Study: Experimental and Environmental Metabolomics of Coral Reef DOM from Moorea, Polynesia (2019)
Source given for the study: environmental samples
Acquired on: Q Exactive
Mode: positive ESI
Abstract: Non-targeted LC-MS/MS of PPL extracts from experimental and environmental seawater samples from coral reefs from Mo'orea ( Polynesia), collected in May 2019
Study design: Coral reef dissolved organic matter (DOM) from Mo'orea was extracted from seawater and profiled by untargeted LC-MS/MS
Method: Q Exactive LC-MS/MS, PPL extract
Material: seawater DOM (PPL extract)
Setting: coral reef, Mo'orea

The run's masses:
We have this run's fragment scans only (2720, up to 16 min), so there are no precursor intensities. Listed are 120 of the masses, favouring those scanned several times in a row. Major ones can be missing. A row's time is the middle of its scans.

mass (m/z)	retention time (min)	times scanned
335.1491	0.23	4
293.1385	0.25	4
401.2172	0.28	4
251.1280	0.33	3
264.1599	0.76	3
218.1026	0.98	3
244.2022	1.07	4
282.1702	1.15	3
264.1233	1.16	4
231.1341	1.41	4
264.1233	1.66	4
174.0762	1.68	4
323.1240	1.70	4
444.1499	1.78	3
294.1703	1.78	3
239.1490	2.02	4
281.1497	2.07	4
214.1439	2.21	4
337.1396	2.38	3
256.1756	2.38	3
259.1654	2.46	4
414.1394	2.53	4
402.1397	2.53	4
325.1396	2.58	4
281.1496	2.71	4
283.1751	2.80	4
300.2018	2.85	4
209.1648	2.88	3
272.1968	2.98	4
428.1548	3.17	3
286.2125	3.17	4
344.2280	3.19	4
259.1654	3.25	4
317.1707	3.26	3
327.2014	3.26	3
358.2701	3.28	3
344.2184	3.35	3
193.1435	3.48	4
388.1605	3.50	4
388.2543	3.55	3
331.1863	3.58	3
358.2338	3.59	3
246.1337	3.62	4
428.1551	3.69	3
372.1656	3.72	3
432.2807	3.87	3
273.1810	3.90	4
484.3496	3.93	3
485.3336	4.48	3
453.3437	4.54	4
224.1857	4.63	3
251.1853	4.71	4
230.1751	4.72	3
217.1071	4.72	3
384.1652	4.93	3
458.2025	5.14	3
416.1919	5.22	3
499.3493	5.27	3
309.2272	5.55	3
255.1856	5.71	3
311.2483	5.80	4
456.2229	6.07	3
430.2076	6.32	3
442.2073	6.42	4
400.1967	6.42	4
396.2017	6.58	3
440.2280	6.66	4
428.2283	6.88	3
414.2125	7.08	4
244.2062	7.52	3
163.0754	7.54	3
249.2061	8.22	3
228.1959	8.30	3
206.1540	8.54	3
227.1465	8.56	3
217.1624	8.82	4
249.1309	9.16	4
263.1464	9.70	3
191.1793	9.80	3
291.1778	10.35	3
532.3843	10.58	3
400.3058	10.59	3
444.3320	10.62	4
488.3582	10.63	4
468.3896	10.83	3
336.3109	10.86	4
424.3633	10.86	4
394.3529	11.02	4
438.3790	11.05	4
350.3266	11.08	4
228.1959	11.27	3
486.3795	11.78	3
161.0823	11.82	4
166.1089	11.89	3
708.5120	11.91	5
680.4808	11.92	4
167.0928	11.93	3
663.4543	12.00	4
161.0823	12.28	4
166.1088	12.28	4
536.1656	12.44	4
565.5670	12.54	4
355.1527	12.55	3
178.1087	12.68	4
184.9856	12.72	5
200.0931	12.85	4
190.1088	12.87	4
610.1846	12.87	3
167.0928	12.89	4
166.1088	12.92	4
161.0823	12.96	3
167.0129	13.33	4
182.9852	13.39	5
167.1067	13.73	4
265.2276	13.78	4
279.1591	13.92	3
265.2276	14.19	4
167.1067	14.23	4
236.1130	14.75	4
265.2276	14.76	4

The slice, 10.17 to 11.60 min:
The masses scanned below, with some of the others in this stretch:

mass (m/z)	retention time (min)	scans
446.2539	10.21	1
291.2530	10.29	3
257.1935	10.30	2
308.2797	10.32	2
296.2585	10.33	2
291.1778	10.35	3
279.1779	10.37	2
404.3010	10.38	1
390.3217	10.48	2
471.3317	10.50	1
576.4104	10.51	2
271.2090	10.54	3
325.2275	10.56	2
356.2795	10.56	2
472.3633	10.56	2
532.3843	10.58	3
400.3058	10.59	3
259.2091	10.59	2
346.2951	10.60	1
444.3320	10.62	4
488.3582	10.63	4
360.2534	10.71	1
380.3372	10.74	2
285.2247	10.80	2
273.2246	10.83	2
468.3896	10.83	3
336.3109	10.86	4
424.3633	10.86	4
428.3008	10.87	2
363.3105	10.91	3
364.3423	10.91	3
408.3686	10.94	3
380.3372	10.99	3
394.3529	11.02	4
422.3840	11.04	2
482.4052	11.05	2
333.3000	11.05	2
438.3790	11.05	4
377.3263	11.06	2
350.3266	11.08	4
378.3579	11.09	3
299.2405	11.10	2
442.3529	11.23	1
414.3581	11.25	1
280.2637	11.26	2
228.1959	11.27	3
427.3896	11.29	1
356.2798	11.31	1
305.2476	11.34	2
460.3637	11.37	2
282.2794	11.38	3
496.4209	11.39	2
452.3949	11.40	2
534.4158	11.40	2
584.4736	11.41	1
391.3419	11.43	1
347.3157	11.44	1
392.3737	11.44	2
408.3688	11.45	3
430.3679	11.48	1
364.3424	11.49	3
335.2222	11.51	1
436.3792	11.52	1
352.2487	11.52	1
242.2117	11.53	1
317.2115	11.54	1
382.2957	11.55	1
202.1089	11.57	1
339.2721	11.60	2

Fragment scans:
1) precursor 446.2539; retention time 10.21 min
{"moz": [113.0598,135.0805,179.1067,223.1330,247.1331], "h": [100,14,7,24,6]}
Fragment formulas: 223.1330 C13H19O3+, 113.0598 C6H9O2+. Ion formula C25H36NO6+; adduct and structure open. Confidence 1.00. Likely class: Benzene and substituted derivatives.

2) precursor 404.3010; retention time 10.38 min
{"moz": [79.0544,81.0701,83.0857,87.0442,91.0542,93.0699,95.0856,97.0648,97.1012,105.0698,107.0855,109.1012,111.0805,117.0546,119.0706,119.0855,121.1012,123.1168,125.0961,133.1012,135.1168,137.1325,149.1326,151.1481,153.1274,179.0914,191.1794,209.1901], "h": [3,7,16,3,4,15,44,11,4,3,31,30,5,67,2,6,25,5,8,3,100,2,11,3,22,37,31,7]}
Fragments: 191.1794 C14H23+, 179.0914 C7H15O5+, 135.1168 C10H15+, 117.0546 C5H9O3+, 107.0855 C8H11+, 95.0856 C7H11+. C21H42NO6+; most likely C21H38O6 as [M+NH4]+. No structure assigned. Confidence 0.98.

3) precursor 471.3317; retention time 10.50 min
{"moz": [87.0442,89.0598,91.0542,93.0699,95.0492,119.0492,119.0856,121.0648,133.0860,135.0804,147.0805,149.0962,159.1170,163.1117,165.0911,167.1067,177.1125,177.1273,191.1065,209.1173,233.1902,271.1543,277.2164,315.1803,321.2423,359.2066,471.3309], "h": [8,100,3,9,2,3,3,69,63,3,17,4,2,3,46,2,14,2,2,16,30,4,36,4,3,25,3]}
Fragments: 277.2164 C18H29O2+, 165.0911 C10H13O2+, 121.0648 C8H9O+. Ion formula C26H47O7+; adduct and structure open. Confidence 0.99. Likely class: Benzene and substituted derivatives.

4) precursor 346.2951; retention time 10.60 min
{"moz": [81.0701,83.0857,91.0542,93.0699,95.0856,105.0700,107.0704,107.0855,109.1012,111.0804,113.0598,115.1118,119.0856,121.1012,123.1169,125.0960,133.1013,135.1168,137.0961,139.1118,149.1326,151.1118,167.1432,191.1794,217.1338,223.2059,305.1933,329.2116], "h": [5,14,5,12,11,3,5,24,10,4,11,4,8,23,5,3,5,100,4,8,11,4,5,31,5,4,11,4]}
Assigned product ions: 135.1168 C10H15+, 121.1012 C9H13+, 107.0855 C8H11+, 83.0857 C6H11+. C19H40NO4+; most likely C19H36O4 as [M+NH4]+. No structure assigned. Confidence 0.93.

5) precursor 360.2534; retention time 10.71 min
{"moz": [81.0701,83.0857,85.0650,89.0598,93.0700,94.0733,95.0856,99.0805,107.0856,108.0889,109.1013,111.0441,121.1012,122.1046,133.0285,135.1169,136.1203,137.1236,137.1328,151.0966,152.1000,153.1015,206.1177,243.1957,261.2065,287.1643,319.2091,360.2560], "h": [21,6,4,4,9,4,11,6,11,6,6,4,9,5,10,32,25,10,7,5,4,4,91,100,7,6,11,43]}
Fragments: 243.1957 C14H27O3+, 206.1177 C12H16NO2+, 135.1169 C10H15+, 81.0701 C6H9+. Ion formula C22H34NO3+; adduct and structure open. Confidence 0.98.

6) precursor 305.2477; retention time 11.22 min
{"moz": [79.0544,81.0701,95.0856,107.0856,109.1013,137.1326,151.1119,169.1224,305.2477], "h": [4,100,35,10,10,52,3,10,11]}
Assigned product ions: 137.1326 C10H17+, 81.0701 C6H9+. C20H33O2+; most likely C20H32O2 as [M+H]+. No structure assigned. Confidence 0.87. Likely class: Prenol lipids.
Possible structures for C20H32O2 [M+H]+ (probability): 8% C=CCC12CCCC1(OC1CC3CCC1(C)C3(C)C)OCC2; 4% CC1=CCC(CCOC(=O)CC2CC=C(C)C2(C)C)C1(C)C; 4% CC(C)=CC1C(C(=O)OC2CC3CCC2(C)C3(C)C)C1(C)C; 3% CC1(C)C2CCC(C2)C1C(=O)OC1CC2CCC1(C)C2(C)C; 81% none of these

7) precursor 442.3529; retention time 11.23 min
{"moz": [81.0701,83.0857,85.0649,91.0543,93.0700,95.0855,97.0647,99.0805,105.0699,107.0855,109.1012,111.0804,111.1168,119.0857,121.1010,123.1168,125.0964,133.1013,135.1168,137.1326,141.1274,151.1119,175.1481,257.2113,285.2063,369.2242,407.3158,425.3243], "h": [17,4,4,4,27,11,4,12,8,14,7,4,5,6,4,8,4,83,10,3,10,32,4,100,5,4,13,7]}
Assigned product ions: 257.2113 C15H29O3+, 151.1119 C10H15O+, 133.1013 C10H13+. C25H48NO5+; most likely C25H44O5 as [M+NH4]+. No structure assigned. Confidence 0.90.

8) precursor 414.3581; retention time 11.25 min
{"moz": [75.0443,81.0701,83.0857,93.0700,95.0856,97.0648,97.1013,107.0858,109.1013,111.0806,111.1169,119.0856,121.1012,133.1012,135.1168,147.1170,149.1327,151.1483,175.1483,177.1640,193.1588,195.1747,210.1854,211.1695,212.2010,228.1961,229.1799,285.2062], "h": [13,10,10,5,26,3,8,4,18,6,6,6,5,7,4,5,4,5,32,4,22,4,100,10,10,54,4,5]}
Fragments: 228.1961 C13H26NO2+, 210.1854 C13H24NO+, 175.1483 C13H19+, 95.0856 C7H11+. Best ion formula, uncertain: C24H48NO4+. Confidence 0.85.

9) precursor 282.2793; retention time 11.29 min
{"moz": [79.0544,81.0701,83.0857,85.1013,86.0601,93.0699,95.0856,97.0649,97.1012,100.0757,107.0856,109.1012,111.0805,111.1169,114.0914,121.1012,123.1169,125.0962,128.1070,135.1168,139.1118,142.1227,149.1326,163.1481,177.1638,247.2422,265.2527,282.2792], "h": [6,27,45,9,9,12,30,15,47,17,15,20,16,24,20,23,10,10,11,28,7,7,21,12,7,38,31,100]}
Fragment formulas: 265.2527 C18H33O+, 247.2422 C18H31+, 97.1012 C7H13+, 83.0857 C6H11+. Ion formula C18H36NO+; adduct and structure open. Confidence 1.00. Likely class: Fatty Acyls.

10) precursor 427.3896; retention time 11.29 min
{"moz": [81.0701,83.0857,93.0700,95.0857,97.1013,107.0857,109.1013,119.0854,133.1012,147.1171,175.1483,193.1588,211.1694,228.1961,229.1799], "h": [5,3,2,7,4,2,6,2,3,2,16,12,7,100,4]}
Ion formula C25H51N2O3+; adduct and structure open. This ion alone may not settle the call. Confidence 0.93.

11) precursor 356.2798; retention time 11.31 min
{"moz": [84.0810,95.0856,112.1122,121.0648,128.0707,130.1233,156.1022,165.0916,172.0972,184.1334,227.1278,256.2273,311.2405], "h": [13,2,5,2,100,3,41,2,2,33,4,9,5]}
Fragment formulas: 156.1022 C8H14NO2+, 128.0707 C6H10NO2+. Ion formula C20H38NO4+; adduct and structure open. Confidence 0.96.

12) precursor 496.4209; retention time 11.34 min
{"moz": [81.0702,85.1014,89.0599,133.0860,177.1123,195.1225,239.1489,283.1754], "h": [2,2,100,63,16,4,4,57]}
C26H58NO7+; most likely C26H54O7 as [M+NH4]+. No structure assigned. Confidence 0.92. Likely class: Organooxygen compounds.

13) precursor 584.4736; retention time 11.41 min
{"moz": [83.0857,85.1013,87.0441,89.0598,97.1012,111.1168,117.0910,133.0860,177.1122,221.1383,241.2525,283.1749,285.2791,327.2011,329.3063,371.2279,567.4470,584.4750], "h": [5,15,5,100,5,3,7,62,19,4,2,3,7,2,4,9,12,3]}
Fragments: 177.1122 C8H17O4+, 133.0860 C6H13O3+, 89.0598 C4H9O2+. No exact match. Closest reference: Polidocanol, CCCCCCCCCCCCOCCOCCOCCOCCOCCOCCOCCOCCOCCO ([M+NH4]+ 600.4681), shifted by -15.9949 (-O). 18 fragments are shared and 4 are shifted. Formula C30H62O9, [M+NH4]+. Probably one oxygen fewer (a deoxy form); the site is not known. Treat the relationship as a lead only.

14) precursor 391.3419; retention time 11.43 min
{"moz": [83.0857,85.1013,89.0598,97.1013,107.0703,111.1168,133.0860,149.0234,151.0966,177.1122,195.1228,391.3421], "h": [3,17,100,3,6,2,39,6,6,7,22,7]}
Fragments: 195.1228 C8H19O5+, 151.0966 C6H15O4+, 107.0703 C4H11O3+, 85.1013 C6H13+. Ion formula C22H47O5+; adduct and structure open. Confidence 1.00. Likely class: Organooxygen compounds. May be an in-source fragment.

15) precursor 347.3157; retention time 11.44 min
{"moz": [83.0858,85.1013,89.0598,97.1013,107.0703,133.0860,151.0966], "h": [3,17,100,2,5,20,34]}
Fragment formulas: 151.0966 C6H15O4+, 107.0703 C4H11O3+, 85.1013 C6H13+. Ion formula C20H43O4+; adduct and structure open. Confidence 1.00. Likely class: Organooxygen compounds.

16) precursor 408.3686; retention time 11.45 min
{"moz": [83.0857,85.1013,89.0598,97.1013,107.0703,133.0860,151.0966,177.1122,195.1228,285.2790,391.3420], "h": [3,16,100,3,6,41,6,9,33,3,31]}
Fragment formulas: 391.3420 C22H47O5+, 195.1228 C8H19O5+, 151.0966 C6H15O4+, 107.0703 C4H11O3+, 85.1013 C6H13+. Tentatively 2-[2-[2-(2-tetradecoxyethoxy)ethoxy]ethoxy]ethanol, CCCCCCCCCCCCCCOCCOCCOCCOCCO or a related isomer (C22H46O5, [M+NH4]+). Confidence 0.69. Likely class: Organooxygen compounds.

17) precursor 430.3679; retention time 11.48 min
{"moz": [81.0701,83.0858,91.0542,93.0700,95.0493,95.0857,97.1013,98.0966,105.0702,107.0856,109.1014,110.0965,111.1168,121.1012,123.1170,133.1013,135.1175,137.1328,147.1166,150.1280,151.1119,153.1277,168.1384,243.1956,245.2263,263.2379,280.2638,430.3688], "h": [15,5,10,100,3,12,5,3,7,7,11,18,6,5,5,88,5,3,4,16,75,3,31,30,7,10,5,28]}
Assigned product ions: 168.1384 C10H18NO+, 151.1119 C10H15O+, 133.1013 C10H13+, 93.0700 C7H9+. Ion formula C28H48NO2+; adduct and structure open. Confidence 1.00.

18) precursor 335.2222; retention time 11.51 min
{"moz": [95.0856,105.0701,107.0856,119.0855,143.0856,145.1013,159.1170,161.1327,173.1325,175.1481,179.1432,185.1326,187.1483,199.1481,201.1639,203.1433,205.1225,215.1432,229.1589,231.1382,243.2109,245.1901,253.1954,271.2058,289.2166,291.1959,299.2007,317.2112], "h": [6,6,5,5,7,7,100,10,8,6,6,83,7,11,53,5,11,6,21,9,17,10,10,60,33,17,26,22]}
Assigned ions: 271.2058 C19H27O+, 201.1639 C15H21+, 185.1326 C14H17+, 159.1170 C12H15+. Ion formula C20H31O4+; adduct and structure open. Confidence 1.00.

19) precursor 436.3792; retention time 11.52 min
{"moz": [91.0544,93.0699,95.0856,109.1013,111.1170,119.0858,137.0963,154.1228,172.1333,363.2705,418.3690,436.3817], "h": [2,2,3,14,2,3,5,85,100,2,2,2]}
Assigned product ions: 172.1333 C9H18NO2+, 154.1228 C9H16NO+, 109.1013 C8H13+. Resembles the [M+H]+ spectrum of FA 18:1 amide of gamma-aminobutyric acid (m/z 368.3159); the precursor differs by +C5H8. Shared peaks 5, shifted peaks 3. So [M+H]+ of C27H49NO3. The link is tentative.

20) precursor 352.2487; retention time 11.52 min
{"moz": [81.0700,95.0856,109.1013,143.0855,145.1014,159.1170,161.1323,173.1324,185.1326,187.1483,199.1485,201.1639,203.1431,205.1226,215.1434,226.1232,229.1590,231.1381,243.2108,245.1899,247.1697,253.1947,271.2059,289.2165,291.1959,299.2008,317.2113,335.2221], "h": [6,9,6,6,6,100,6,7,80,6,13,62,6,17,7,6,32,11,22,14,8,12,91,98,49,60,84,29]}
Assigned product ions: 289.2165 C19H29O2+, 271.2059 C19H27O+, 159.1170 C12H15+. C20H34NO4+; most likely C20H30O4 as [M+NH4]+. No structure assigned. Confidence 0.99.

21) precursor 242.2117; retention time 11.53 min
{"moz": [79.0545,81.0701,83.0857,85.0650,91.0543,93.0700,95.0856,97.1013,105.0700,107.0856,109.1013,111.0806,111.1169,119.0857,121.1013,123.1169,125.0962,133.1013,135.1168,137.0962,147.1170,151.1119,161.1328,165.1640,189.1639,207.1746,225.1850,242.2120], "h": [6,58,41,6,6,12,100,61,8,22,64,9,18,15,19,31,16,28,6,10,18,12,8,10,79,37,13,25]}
Assigned product ions: 189.1639 C14H21+, 95.0856 C7H11+. Ion formula C14H28NO2+; adduct and structure open. Confidence 1.00.

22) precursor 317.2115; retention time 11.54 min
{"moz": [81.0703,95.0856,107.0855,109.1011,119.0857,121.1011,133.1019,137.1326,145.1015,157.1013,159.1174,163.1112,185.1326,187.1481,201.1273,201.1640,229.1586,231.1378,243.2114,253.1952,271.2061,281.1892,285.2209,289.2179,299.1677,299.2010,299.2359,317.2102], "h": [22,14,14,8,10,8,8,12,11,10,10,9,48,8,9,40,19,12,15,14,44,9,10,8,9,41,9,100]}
Comes out with scan 20, and together they fit one molecule, C20H30O4, as [M+NH4]+ there and [M+H-H2O]+ here. The ion is then C20H29O3+.

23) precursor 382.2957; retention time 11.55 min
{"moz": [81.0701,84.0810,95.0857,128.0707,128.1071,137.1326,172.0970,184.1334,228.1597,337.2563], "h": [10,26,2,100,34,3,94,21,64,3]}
Fragments: 228.1597 C12H22NO3+, 172.0970 C8H14NO3+, 128.1071 C7H14NO+, 128.0707 C6H10NO2+. Best ion formula, uncertain: C22H40NO4+. Confidence 0.85.

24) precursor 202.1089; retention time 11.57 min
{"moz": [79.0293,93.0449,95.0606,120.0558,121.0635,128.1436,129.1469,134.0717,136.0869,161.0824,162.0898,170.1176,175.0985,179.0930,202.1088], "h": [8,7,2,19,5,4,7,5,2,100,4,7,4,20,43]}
Fragment formulas: 161.0824 C8H9N4+, 120.0558 C6H6N3+, 79.0293 C4H3N2+. Ion formula C10H12N5+; adduct and structure open. Confidence 0.99.

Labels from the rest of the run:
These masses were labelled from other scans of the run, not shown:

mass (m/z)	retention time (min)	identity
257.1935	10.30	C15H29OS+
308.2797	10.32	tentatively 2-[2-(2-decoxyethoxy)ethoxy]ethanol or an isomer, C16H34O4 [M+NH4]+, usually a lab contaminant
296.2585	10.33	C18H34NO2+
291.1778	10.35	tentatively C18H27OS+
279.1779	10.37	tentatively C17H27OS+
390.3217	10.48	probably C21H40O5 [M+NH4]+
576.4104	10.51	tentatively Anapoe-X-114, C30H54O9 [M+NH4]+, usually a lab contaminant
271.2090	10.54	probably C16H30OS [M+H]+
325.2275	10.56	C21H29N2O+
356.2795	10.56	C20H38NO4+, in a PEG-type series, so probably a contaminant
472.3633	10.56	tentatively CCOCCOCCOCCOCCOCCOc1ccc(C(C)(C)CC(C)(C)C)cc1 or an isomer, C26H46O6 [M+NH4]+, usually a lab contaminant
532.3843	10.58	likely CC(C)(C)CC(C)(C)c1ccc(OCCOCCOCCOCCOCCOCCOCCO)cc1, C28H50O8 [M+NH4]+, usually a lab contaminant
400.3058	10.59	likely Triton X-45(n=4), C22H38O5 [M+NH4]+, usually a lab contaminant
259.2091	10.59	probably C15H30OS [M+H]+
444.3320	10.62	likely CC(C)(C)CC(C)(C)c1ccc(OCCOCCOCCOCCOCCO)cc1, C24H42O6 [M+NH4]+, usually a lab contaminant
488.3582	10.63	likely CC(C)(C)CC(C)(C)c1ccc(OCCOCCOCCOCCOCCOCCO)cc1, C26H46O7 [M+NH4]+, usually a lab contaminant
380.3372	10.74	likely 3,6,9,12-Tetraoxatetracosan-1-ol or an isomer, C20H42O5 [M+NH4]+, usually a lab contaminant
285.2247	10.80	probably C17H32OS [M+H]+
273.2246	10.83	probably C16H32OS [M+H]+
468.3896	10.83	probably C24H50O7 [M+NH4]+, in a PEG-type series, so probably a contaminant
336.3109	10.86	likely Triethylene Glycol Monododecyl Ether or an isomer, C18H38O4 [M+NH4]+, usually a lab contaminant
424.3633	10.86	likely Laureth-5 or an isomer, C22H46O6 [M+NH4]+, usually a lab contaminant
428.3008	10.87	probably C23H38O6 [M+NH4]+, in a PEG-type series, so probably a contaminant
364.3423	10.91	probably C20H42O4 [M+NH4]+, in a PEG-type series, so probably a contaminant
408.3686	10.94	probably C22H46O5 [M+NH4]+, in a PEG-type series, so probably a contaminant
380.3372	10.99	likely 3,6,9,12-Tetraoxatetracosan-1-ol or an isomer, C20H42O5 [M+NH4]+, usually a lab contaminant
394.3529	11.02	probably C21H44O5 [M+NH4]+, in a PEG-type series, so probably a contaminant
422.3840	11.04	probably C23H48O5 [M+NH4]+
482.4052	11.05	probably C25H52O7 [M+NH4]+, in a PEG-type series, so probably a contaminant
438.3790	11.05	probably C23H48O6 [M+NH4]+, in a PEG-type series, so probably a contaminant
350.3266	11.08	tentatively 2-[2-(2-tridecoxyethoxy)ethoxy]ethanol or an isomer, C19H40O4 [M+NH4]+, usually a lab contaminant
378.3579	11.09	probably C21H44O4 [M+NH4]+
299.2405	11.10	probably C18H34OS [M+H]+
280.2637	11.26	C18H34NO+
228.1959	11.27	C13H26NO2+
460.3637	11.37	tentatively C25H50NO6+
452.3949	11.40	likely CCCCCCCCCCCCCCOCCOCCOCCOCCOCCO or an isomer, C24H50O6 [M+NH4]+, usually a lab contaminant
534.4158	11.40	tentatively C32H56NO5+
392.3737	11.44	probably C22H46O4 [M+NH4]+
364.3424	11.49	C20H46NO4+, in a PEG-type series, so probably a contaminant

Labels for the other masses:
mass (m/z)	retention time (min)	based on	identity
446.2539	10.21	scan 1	C25H36NO6+
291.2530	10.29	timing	probably [M+H]+ of the molecule that gives 308.2797 (tentatively 2-[2-(2-decoxyethoxy)ethoxy]ethanol or an isomer), usually a lab contaminant
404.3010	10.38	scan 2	probably C21H38O6 [M+NH4]+
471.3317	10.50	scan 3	C26H47O7+
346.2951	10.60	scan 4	probably C19H36O4 [M+NH4]+
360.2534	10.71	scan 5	C22H34NO3+
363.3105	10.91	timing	probably [M+H]+ of the molecule that gives 380.3372 (likely 3,6,9,12-Tetraoxatetracosan-1-ol or an isomer), usually a lab contaminant
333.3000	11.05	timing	probably [M+H]+ of the molecule that gives 350.3266 (tentatively 2-[2-(2-tridecoxyethoxy)ethoxy]ethanol or an isomer), usually a lab contaminant
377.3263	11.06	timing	probably [M+H]+ of the molecule that gives 394.3529 (C21H44O5), in a PEG-type series, so probably a contaminant
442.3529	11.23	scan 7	probably C25H44O5 [M+NH4]+
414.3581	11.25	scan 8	tentatively C24H48NO4+
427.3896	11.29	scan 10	probably C25H51N2O3+
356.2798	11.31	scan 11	C20H38NO4+, in a PEG-type series, so probably a contaminant
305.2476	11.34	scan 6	probably C20H32O2 [M+H]+
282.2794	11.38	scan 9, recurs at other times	C18H36NO+ (perhaps background, or a peak's tail)
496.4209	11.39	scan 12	probably C26H54O7 [M+NH4]+, in a PEG-type series, so probably a contaminant
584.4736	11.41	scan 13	probably C30H62O9 [M+NH4]+, in a PEG-type series, so probably a contaminant
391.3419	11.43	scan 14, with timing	probably [M+H]+ of the molecule that gives 408.3688 (C22H46O5), usually a lab contaminant
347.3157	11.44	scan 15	C20H43O4+
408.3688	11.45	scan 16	tentatively 2-[2-[2-(2-tetradecoxyethoxy)ethoxy]ethoxy]ethanol or an isomer, C22H46O5 [M+NH4]+, usually a lab contaminant
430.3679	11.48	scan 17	C28H48NO2+
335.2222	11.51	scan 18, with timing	probably [M+H]+ of the molecule that gives 352.2487 (C20H30O4)
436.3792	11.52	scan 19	probably C27H49NO3 [M+H]+
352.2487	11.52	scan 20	probably C20H30O4 [M+NH4]+
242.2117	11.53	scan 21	C14H28NO2+
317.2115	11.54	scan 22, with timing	probably [M+H-H2O]+ of the molecule that gives 352.2487 (C20H30O4)
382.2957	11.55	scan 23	tentatively C22H40NO4+
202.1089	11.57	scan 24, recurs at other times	C10H12N5+ (perhaps background, or a peak's tail)
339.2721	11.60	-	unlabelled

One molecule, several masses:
- At 10.32 min, 2 masses probably come from one molecule, tentatively 2-[2-(2-decoxyethoxy)ethoxy]ethanol or an isomer (C16H34O4), usually a lab contaminant: 308.2797 [M+NH4]+ and 291.2530 [M+H]+.
- At 10.99 min, 2 masses probably come from one molecule, likely 3,6,9,12-Tetraoxatetracosan-1-ol or an isomer (C20H42O5), usually a lab contaminant: 380.3372 [M+NH4]+ and 363.3105 [M+H]+.
- At 11.02 min, 2 masses probably come from one molecule, C21H44O5, in a PEG-type series, so probably a contaminant: 394.3529 [M+NH4]+ and 377.3263 [M+H]+.
- At 11.08 min, 2 masses probably come from one molecule, tentatively 2-[2-(2-tridecoxyethoxy)ethoxy]ethanol or an isomer (C19H40O4), usually a lab contaminant: 350.3266 [M+NH4]+ and 333.3000 [M+H]+.
- At 11.45 min, 2 masses probably come from one molecule, tentatively 2-[2-[2-(2-tetradecoxyethoxy)ethoxy]ethoxy]ethanol or an isomer (C22H46O5), usually a lab contaminant: 408.3688 [M+NH4]+ and 391.3419 [M+H]+.
- At 11.52 min, 3 masses probably come from one molecule, C20H30O4: 352.2487 [M+NH4]+, 335.2222 [M+H]+ and 317.2115 [M+H-H2O]+.